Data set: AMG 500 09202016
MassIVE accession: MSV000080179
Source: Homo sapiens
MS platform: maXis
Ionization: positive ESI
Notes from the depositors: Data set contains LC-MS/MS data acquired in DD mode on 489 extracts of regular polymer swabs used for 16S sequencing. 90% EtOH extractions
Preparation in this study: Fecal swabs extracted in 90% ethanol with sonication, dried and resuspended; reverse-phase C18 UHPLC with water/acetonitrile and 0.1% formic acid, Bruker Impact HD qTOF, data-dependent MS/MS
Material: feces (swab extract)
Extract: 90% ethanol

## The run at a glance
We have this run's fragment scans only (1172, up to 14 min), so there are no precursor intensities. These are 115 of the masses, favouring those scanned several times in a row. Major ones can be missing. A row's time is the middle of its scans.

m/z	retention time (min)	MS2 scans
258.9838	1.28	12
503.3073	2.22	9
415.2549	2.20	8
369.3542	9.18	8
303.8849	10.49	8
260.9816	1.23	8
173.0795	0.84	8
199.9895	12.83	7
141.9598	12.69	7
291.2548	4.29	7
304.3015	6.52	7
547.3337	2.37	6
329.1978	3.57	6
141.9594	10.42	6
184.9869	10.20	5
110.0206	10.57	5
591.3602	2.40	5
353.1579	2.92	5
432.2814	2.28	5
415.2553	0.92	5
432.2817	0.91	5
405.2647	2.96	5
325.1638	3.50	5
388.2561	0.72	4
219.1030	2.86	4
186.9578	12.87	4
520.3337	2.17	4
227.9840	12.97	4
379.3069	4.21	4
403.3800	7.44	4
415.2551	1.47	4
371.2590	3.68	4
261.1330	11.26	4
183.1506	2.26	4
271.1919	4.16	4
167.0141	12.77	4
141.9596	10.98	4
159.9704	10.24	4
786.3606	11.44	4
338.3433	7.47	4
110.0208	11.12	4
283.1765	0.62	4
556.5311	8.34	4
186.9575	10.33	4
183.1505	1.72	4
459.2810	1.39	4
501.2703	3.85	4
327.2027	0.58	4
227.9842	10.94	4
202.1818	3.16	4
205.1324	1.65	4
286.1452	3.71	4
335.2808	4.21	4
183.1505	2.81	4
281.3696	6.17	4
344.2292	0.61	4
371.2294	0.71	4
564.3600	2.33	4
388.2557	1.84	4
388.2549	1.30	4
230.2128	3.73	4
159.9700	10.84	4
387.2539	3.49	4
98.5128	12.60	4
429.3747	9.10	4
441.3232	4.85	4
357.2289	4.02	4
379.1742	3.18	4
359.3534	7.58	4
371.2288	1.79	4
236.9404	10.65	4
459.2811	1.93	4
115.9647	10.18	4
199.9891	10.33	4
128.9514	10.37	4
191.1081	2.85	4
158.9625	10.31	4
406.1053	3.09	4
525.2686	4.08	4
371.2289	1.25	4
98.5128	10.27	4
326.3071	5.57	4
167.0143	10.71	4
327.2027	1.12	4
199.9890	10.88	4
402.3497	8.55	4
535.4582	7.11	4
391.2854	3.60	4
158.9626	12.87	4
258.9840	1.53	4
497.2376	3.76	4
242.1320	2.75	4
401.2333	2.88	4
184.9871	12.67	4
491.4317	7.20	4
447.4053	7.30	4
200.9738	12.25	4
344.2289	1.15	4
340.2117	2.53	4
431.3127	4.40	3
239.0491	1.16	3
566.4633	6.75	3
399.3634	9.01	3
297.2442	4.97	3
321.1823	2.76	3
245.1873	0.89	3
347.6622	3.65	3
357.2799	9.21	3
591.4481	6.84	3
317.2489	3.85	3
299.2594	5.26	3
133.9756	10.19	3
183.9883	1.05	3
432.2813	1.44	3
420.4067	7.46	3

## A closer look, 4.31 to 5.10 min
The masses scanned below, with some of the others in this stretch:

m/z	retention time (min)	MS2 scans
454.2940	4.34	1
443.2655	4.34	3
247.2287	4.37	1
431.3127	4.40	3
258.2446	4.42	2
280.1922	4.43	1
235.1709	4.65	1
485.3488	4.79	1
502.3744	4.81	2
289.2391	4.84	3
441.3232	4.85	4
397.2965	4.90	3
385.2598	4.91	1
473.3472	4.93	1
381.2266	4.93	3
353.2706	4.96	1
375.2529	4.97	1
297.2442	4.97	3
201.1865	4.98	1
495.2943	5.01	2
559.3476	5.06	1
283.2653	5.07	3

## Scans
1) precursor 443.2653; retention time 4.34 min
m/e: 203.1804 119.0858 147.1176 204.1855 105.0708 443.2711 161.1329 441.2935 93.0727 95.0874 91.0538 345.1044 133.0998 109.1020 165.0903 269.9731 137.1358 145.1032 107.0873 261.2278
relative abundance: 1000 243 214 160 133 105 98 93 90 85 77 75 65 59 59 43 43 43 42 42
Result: Tentative composition C23H39O8+. (p = 0.56).
Possible structures for C23H38O8 [M+H]+ (probability):
Cochliobolin E, CC(=O)OCC1C2C(COC3OC(CO)C(O)C(O)C3O)=C(C)C1(C)CCC2C(C)C 0.11
none of these 0.89
Annotated peaks:
91.0538: C7H7+
105.0708: C8H9+
109.1020: C8H13+
119.0858: C9H11+
147.1176: C11H15+
161.1329: C12H17+
203.1804: C15H23+
443.2711: C23H39O8+ precursor

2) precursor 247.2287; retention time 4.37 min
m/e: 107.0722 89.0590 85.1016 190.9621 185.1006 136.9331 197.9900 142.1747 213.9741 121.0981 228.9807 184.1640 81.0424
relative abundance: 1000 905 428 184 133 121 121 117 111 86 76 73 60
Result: Tentative composition C14H31O3+. This scan alone may not settle the call. Some main peaks are unassigned, so the spectrum may be mixed.

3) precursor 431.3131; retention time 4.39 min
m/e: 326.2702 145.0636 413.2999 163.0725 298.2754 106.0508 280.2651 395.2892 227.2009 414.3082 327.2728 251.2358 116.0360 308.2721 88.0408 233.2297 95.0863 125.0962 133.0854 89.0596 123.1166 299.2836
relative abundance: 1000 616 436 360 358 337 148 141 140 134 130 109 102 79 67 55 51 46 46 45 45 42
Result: Ion C22H43N2O6+, likely [M+H]+ of C22H42N2O6; structure open. (p = 0.97). Likely class: Carboxylic acids and derivatives.
Possible structures for C22H42N2O6 [M+H]+ (probability):
N-3-hydroxy-13-methyl-hexadecanoyl glycyl-serine, CC(C)CCCCCCCCCCCC(O)CC(=O)NCC(=O)NC(CO)C(=O)O 0.46
CCCCCCCCCCCCCCC(O)CC(=O)NCC(=O)NC(CO)C(=O)O (in silico) 0.04
none of these 0.50
Annotated peaks:
88.0408: C3H6NO2+
95.0863: C7H11+
106.0508: C3H8NO3+
123.1166: C9H15+
125.0962: C8H13O+
163.0725: C5H11N2O4+
227.2009: C14H27O2+
280.2651: C18H34NO+
298.2754: C18H36NO2+
326.2702: C19H36NO3+
395.2892: C22H39N2O4+ (loss of 2 H2O)
413.2999: C22H41N2O5+ (loss of H2O)

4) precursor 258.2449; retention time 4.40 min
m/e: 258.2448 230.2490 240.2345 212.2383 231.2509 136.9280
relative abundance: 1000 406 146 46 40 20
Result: Tentative composition C15H32NO2+. This scan alone may not settle the call. (p = 0.75).
Annotated peaks:
212.2383: C14H30N+ (loss of CH2O2)
230.2490: C14H32NO+ (loss of CO)
240.2345: C15H30NO+ (loss of H2O)
258.2448: C15H32NO2+ precursor

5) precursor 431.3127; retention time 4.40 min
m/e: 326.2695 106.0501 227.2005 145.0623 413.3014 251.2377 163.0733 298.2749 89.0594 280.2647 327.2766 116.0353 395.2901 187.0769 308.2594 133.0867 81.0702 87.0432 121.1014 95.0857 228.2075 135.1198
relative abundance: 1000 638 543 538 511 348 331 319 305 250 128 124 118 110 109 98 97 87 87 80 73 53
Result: Ion C22H43N2O6+, likely [M+H]+ of C22H42N2O6; structure open. (p = 0.97). Likely class: Carboxylic acids and derivatives.
Possible structures for C22H42N2O6 [M+H]+ (probability):
N-3-hydroxy-13-methyl-hexadecanoyl glycyl-serine, CC(C)CCCCCCCCCCCC(O)CC(=O)NCC(=O)NC(CO)C(=O)O 0.19
CCCCCCCCCCCCCCC(O)CC(=O)NCC(=O)NC(CO)C(=O)O (in silico) 0.05
none of these 0.76
Annotated peaks:
81.0702: C6H9+
87.0432: C4H7O2+
95.0857: C7H11+
106.0501: C3H8NO3+
116.0353: C4H6NO3+
121.1014: C9H13+
145.0623: C5H9N2O3+
163.0733: C5H11N2O4+
187.0769: C12H11O2+
227.2005: C14H27O2+
251.2377: C17H31O+
280.2647: C18H34NO+
298.2749: C18H36NO2+
308.2594: C19H34NO2+
326.2695: C19H36NO3+
395.2901: C22H39N2O4+ (loss of 2 H2O)
413.3014: C22H41N2O5+ (loss of H2O)

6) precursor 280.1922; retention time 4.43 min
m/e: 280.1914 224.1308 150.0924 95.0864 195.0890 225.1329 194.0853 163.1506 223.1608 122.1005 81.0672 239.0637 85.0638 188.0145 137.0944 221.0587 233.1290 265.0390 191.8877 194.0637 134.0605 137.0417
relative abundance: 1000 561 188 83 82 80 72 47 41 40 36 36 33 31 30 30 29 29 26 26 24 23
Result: Ion C16H26NO3+, likely [M+H]+ of C16H25NO3; structure open. This scan alone may not settle the call. (p = 0.91).
Possible structures for C16H25NO3 [M+H]+ (probability):
Axomadol, COc1cccc(C2(O)CC(O)CCC2CN(C)C)c1 0.39
none of these 0.61
Annotated peaks:
95.0864: C7H11+
134.0605: C8H8NO+
150.0924: C9H12NO+
195.0890: C10H13NO3+•
224.1308: C12H18NO3+ (loss of C4H8)
280.1914: C16H26NO3+ precursor

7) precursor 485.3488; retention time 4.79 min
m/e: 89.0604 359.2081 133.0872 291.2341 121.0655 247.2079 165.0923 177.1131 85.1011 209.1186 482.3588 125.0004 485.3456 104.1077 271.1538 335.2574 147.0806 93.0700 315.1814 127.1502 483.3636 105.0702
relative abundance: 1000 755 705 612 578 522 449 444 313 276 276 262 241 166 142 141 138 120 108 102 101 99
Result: [M+H]+ of C27H48O7; a weak lead is CCCCCCCCCc1ccc(OCCOCCOCCOCCOCCOCCO)cc1 or something close to it. (p = 0.51). Likely class: Benzene and substituted derivatives.
Possible structures for C27H48O7 [M+H]+ (probability):
CCCCCCCCCc1ccc(OCCOCCOCCOCCOCCOCCO)cc1 0.12
CCCCCCC(C)(C)c1ccc(OCCOCCOCCOCCOCCOCCO)cc1 0.12
none of these 0.76
Annotated peaks:
85.1011: C6H13+
93.0700: C7H9+
105.0702: C8H9+
121.0655: C8H9O+
147.0806: C10H11O+
165.0923: C10H13O2+
209.1186: C12H17O3+
247.2079: C17H27O+
271.1538: C14H23O5+
291.2341: C19H31O2+
315.1814: C16H27O6+
335.2574: C21H35O3+
359.2081: C18H31O7+
485.3456: C27H49O7+ precursor

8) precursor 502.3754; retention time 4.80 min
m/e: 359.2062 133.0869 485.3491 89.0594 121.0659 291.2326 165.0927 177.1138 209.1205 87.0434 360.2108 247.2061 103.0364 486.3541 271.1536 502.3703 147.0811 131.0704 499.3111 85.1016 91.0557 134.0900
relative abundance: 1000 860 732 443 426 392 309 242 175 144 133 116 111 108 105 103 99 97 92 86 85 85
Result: Appears at about the same time as scan 7, and the two masses fit one molecule, C27H48O7, as [M+H]+ there and [M+NH4]+ here. The ion is then C27H52NO7+.
Possible structures for C27H48O7 [M+NH4]+ (probability):
CCCCCCC(C)(C)c1ccc(OCCOCCOCCOCCOCCOCCO)cc1 0.50
none of these 0.50
Annotated peaks:
85.1016: C6H13+
87.0434: C4H7O2+
91.0557: C7H7+
121.0659: C8H9O+
131.0704: C6H11O3+
147.0811: C10H11O+
165.0927: C10H13O2+
209.1205: C15H15N+•
247.2061: C17H27O+
271.1536: C14H23O5+
359.2062: C18H31O7+
485.3491: C27H49O7+ (loss of NH3)
502.3703: C27H52NO7+ precursor

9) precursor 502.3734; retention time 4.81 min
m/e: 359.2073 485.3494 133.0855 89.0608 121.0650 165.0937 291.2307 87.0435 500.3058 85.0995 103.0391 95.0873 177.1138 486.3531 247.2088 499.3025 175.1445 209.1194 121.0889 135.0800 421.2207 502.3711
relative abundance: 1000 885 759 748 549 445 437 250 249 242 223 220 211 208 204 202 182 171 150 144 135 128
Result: Comes out with scan 7, and together they fit one molecule, C27H48O7, as [M+H]+ there and [M+NH4]+ here. So this ion is probably C27H52NO7+.
Possible structures for C27H48O7 [M+NH4]+ (probability):
CCCCCCC(C)(C)c1ccc(OCCOCCOCCOCCOCCOCCO)cc1 0.50
none of these 0.50
Annotated peaks:
87.0435: C4H7O2+
103.0391: C4H7O3+
121.0650: C8H9O+
135.0800: C9H11O+
209.1194: C12H17O3+
359.2073: C18H31O7+
485.3494: C27H49O7+ (loss of NH3)
502.3711: C27H52NO7+ precursor

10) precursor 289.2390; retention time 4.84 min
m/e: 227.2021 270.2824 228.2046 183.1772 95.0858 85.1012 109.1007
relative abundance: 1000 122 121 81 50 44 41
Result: Likely Diethylene glycol monolaurate, CCCCCCCCCCCC(=O)OCCOCCO or a close isomer (C16H32O4, [M+H]+). (p = 0.74). Likely class: Fatty Acyls.
Annotated peaks:
85.1012: C6H13+
95.0858: C7H11+
109.1007: C8H13+
227.2021: C14H27O2+ (loss of C2H6O2)

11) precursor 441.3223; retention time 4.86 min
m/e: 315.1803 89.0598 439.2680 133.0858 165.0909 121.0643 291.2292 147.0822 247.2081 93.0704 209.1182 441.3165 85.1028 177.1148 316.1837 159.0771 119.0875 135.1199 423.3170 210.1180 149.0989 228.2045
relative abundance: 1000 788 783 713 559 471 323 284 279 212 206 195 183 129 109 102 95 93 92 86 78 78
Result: [M+H]+ of C25H44O6; a weak lead is CCCCCCC(C)(C)c1ccc(OCCOCCOCCOCCOCCO)cc1 or something close to it. (p = 0.51).
Possible structures for C25H44O6 [M+H]+ (probability):
CCCCCCC(C)(C)c1ccc(OCCOCCOCCOCCOCCO)cc1 0.21
CCCCCCCCCc1ccc(OCCOCCOCCOCCOCCO)cc1 0.12
none of these 0.67
Annotated peaks:
85.1028: C6H13+
93.0704: C7H9+
121.0643: C8H9O+
147.0822: C10H11O+
165.0909: C10H13O2+
209.1182: C12H17O3+
247.2081: C17H27O+
315.1803: C16H27O6+

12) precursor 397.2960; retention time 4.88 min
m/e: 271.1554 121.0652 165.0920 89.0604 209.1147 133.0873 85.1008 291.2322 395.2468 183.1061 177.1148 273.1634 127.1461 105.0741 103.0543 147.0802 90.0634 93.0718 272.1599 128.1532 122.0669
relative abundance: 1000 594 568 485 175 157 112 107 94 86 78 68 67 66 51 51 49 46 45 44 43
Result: Ion C23H41O5+, likely [M+H]+ of C23H40O5; structure open. (p = 0.96).
Possible structures for C23H40O5 [M+H]+ (probability):
CCCCCCC(C)(C)c1ccc(OCCOCCOCCOCCO)cc1 0.25
nonoxynol 4, CCCCCCCCCc1ccc(OCCOCCOCCOCCO)cc1 0.19
none of these 0.56
Annotated peaks:
85.1008: C6H13+
103.0543: C8H7+
121.0652: C8H9O+
147.0802: C10H11O+
165.0920: C10H13O2+
271.1554: C14H23O5+
291.2322: C19H31O2+

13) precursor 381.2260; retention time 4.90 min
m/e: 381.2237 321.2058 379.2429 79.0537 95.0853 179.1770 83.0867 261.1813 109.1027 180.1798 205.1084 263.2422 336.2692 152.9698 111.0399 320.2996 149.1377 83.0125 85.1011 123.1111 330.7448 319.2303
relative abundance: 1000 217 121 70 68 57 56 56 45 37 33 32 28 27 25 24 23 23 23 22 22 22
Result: Tentative composition C19H34NaO6+. (p = 0.78).
Annotated peaks:
79.0537: C6H7+
83.0125: C4H3O2+
83.0867: C6H11+
85.1011: C6H13+
95.0853: C7H11+
109.1027: C8H13+
205.1084: C9H17O5+
321.2058: C17H30NaO4+ (loss of C2H4O2)
381.2237: C19H34NaO6+ precursor

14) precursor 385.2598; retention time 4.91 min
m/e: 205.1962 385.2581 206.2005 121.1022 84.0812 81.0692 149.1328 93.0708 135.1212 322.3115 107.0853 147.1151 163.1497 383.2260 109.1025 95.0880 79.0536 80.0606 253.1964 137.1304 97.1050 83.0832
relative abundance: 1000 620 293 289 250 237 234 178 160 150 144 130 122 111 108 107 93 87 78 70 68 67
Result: Neutral losses: C6H12O6 to 205.1962. By mass alone: 163.1497 C12H19+, 149.1328 C11H17+, 121.1022 C9H13+, 109.1025 C8H13+, 93.0708 C7H9+, 84.0812 C5H10N+. Possible markers: 84.0812 (lysine or pipecolate immonium).

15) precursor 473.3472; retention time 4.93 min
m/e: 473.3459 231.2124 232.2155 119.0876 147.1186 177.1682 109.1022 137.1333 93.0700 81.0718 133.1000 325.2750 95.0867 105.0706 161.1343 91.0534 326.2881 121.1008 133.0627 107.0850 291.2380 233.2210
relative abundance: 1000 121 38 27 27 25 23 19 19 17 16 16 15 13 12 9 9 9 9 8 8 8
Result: Ion C24H50NaO7+, likely [M+Na]+ of C24H50O7; structure open. This ion alone may not settle the call. (p = 0.77).
Annotated peaks:
93.0700: C7H9+
95.0867: C7H11+
105.0706: C8H9+
107.0850: C8H11+
109.1022: C8H13+
121.1008: C9H13+
137.1333: C10H17+
147.1186: C11H15+
161.1343: C12H17+
231.2124: C17H27+
325.2750: C18H38NaO3+
473.3459: C24H50NaO7+ precursor

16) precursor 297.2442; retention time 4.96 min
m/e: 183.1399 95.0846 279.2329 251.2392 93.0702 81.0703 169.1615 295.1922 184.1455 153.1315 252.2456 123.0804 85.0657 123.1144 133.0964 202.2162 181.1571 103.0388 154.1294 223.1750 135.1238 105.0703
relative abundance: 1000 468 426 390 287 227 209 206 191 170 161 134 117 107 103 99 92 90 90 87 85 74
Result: Ion formula C18H33O3+; adduct and structure open. (p = 0.94).
Annotated peaks:
81.0703: C6H9+
85.0657: C5H9O+
93.0702: C7H9+
103.0388: C4H7O3+
105.0703: C8H9+
123.0804: C8H11O+
183.1399: C11H19O2+
251.2392: C17H31O+ (loss of CH2O2)
279.2329: C18H31O2+ (loss of H2O)

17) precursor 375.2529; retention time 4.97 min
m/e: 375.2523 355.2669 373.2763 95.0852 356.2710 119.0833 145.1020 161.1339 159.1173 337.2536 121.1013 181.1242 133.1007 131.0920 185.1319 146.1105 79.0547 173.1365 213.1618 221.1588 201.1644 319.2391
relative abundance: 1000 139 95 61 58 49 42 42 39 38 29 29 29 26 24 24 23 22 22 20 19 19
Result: Ion formula C23H35O4+; adduct and structure open.

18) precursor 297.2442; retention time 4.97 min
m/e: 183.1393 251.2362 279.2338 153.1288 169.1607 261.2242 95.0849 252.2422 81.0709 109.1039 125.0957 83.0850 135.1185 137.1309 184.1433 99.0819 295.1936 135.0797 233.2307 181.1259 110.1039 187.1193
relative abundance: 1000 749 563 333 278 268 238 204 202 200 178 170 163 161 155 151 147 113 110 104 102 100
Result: Ion formula C18H33O3+; adduct and structure open. (p = 1.00).
Annotated peaks:
81.0709: C6H9+
83.0850: C6H11+
95.0849: C7H11+
99.0819: C6H11O+
125.0957: C8H13O+
135.1185: C10H15+
153.1288: C10H17O+
169.1607: C11H21O+
183.1393: C11H19O2+
251.2362: C17H31O+ (loss of CH2O2)
261.2242: C18H29O+ (loss of 2 H2O)
279.2338: C18H31O2+ (loss of H2O)

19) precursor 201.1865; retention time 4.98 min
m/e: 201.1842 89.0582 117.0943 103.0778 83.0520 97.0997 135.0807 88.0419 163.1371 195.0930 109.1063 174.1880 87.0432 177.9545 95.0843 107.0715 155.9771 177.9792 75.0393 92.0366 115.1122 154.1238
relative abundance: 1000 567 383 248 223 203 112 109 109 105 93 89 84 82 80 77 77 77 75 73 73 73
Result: Ion formula C12H25O2+; adduct and structure open. This scan alone may not settle the call. Some main peaks are unassigned, so the spectrum may be mixed.

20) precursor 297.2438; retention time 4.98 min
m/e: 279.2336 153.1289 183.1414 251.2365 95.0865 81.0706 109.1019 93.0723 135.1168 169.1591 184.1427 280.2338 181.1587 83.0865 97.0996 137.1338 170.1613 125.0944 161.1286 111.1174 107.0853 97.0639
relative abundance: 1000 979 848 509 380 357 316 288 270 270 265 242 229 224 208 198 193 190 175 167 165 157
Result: Ion C18H33O3+, likely [M+H]+ of C18H32O3; structure open. (p = 0.79).
Annotated peaks:
81.0706: C6H9+
83.0865: C6H11+
95.0865: C7H11+
107.0853: C8H11+
109.1019: C8H13+
111.1174: C8H15+
135.1168: C10H15+
137.1338: C10H17+
153.1289: C10H17O+
169.1591: C11H21O+
181.1587: C12H21O+
251.2365: C17H31O+ (loss of CH2O2)
279.2336: C18H31O2+ (loss of H2O)

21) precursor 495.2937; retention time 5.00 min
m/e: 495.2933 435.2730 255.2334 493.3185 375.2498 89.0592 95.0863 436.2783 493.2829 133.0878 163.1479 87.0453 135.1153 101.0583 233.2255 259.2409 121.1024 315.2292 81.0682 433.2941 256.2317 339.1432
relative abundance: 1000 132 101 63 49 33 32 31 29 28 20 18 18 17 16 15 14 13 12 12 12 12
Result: Tentative composition C25H44NaO8+. (p = 0.56).
Annotated peaks:
87.0453: C4H7O2+
89.0592: C4H9O2+
95.0863: C7H11+
121.1024: C9H13+
133.0878: C6H13O3+
163.1479: C12H19+
255.2334: C16H31O2+
315.2292: C19H32NaO2+
339.1432: C15H24NaO7+
375.2498: C21H36NaO4+
433.2941: C24H42NaO5+ (loss of CH2O3)
435.2730: C23H40NaO6+ (loss of C2H4O2)
495.2933: C25H44NaO8+ precursor

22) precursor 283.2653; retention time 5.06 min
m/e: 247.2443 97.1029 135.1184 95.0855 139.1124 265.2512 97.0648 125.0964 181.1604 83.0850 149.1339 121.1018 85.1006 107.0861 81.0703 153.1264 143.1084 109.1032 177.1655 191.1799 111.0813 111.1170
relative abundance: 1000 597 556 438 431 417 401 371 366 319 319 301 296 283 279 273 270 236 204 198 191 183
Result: Ion formula C18H35O2+; adduct and structure open. (p = 1.00).
Annotated peaks:
81.0703: C6H9+
83.0850: C6H11+
85.1006: C6H13+
95.0855: C7H11+
97.0648: C6H9O+
97.1029: C7H13+
107.0861: C8H11+
111.0813: C7H11O+
111.1170: C8H15+
121.1018: C9H13+
125.0964: C8H13O+
135.1184: C10H15+
139.1124: C9H15O+
143.1084: C8H15O2+
149.1339: C11H17+
181.1604: C12H21O+
247.2443: C18H31+ (loss of 2 H2O)

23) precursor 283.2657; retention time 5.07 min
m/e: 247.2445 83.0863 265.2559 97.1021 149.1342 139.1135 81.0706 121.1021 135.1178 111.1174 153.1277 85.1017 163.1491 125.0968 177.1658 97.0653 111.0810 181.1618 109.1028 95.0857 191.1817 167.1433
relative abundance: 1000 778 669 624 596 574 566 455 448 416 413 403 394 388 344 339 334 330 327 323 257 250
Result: Ion formula C18H35O2+; adduct and structure open. (p = 1.00).
Annotated peaks:
81.0706: C6H9+
83.0863: C6H11+
85.1017: C6H13+
95.0857: C7H11+
97.0653: C6H9O+
97.1021: C7H13+
109.1028: C8H13+
111.0810: C7H11O+
111.1174: C8H15+
121.1021: C9H13+
125.0968: C8H13O+
135.1178: C10H15+
139.1135: C9H15O+
149.1342: C11H17+
153.1277: C10H17O+
167.1433: C11H19O+
247.2445: C18H31+ (loss of 2 H2O)

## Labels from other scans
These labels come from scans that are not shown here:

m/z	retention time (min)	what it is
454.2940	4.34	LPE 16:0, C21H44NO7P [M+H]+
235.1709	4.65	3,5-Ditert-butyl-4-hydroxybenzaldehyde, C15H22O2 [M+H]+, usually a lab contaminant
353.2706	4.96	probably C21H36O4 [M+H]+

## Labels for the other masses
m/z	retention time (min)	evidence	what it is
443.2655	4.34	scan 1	tentatively C23H39O8+
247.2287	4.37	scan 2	tentatively C14H31O3+ (the spectrum may be mixed), in a PEG-type series, so probably a contaminant
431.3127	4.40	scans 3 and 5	probably C22H42N2O6 [M+H]+
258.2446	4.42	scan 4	tentatively C15H32NO2+
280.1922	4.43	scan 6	probably C16H25NO3 [M+H]+
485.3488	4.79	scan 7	tentatively CCCCCCCCCc1ccc(OCCOCCOCCOCCOCCOCCO)cc1 or an isomer, C27H48O7 [M+H]+, usually a lab contaminant
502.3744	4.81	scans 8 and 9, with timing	probably [M+NH4]+ of the molecule that gives 485.3488 (tentatively CCCCCCCCCc1ccc(OCCOCCOCCOCCOCCOCCO)cc1 or an isomer), usually a lab contaminant
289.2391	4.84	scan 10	likely Diethylene glycol monolaurate or an isomer, C16H32O4 [M+H]+, usually a lab contaminant
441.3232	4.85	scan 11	tentatively CCCCCCC(C)(C)c1ccc(OCCOCCOCCOCCOCCO)cc1 or an isomer, C25H44O6 [M+H]+, usually a lab contaminant
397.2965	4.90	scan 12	probably C23H40O5 [M+H]+
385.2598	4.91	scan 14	no label
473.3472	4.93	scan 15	probably C24H50O7 [M+Na]+
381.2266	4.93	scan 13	tentatively C19H34NaO6+
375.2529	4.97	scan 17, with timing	probably C23H35O4+, though it may just be [M+Na]+ of the molecule that gives 353.2706 (C21H36O4)
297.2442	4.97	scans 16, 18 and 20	probably C18H32O3 [M+H]+
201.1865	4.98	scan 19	probably C12H25O2+ (the spectrum may be mixed)
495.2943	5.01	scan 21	tentatively C25H44NaO8+
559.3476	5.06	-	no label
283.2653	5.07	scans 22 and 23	C18H35O2+

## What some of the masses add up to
- At 4.79 min, 2 masses probably come from one molecule, tentatively CCCCCCCCCc1ccc(OCCOCCOCCOCCOCCOCCO)cc1 or an isomer (C27H48O7), usually a lab contaminant: 485.3488 [M+H]+ and 502.3744 [M+NH4]+.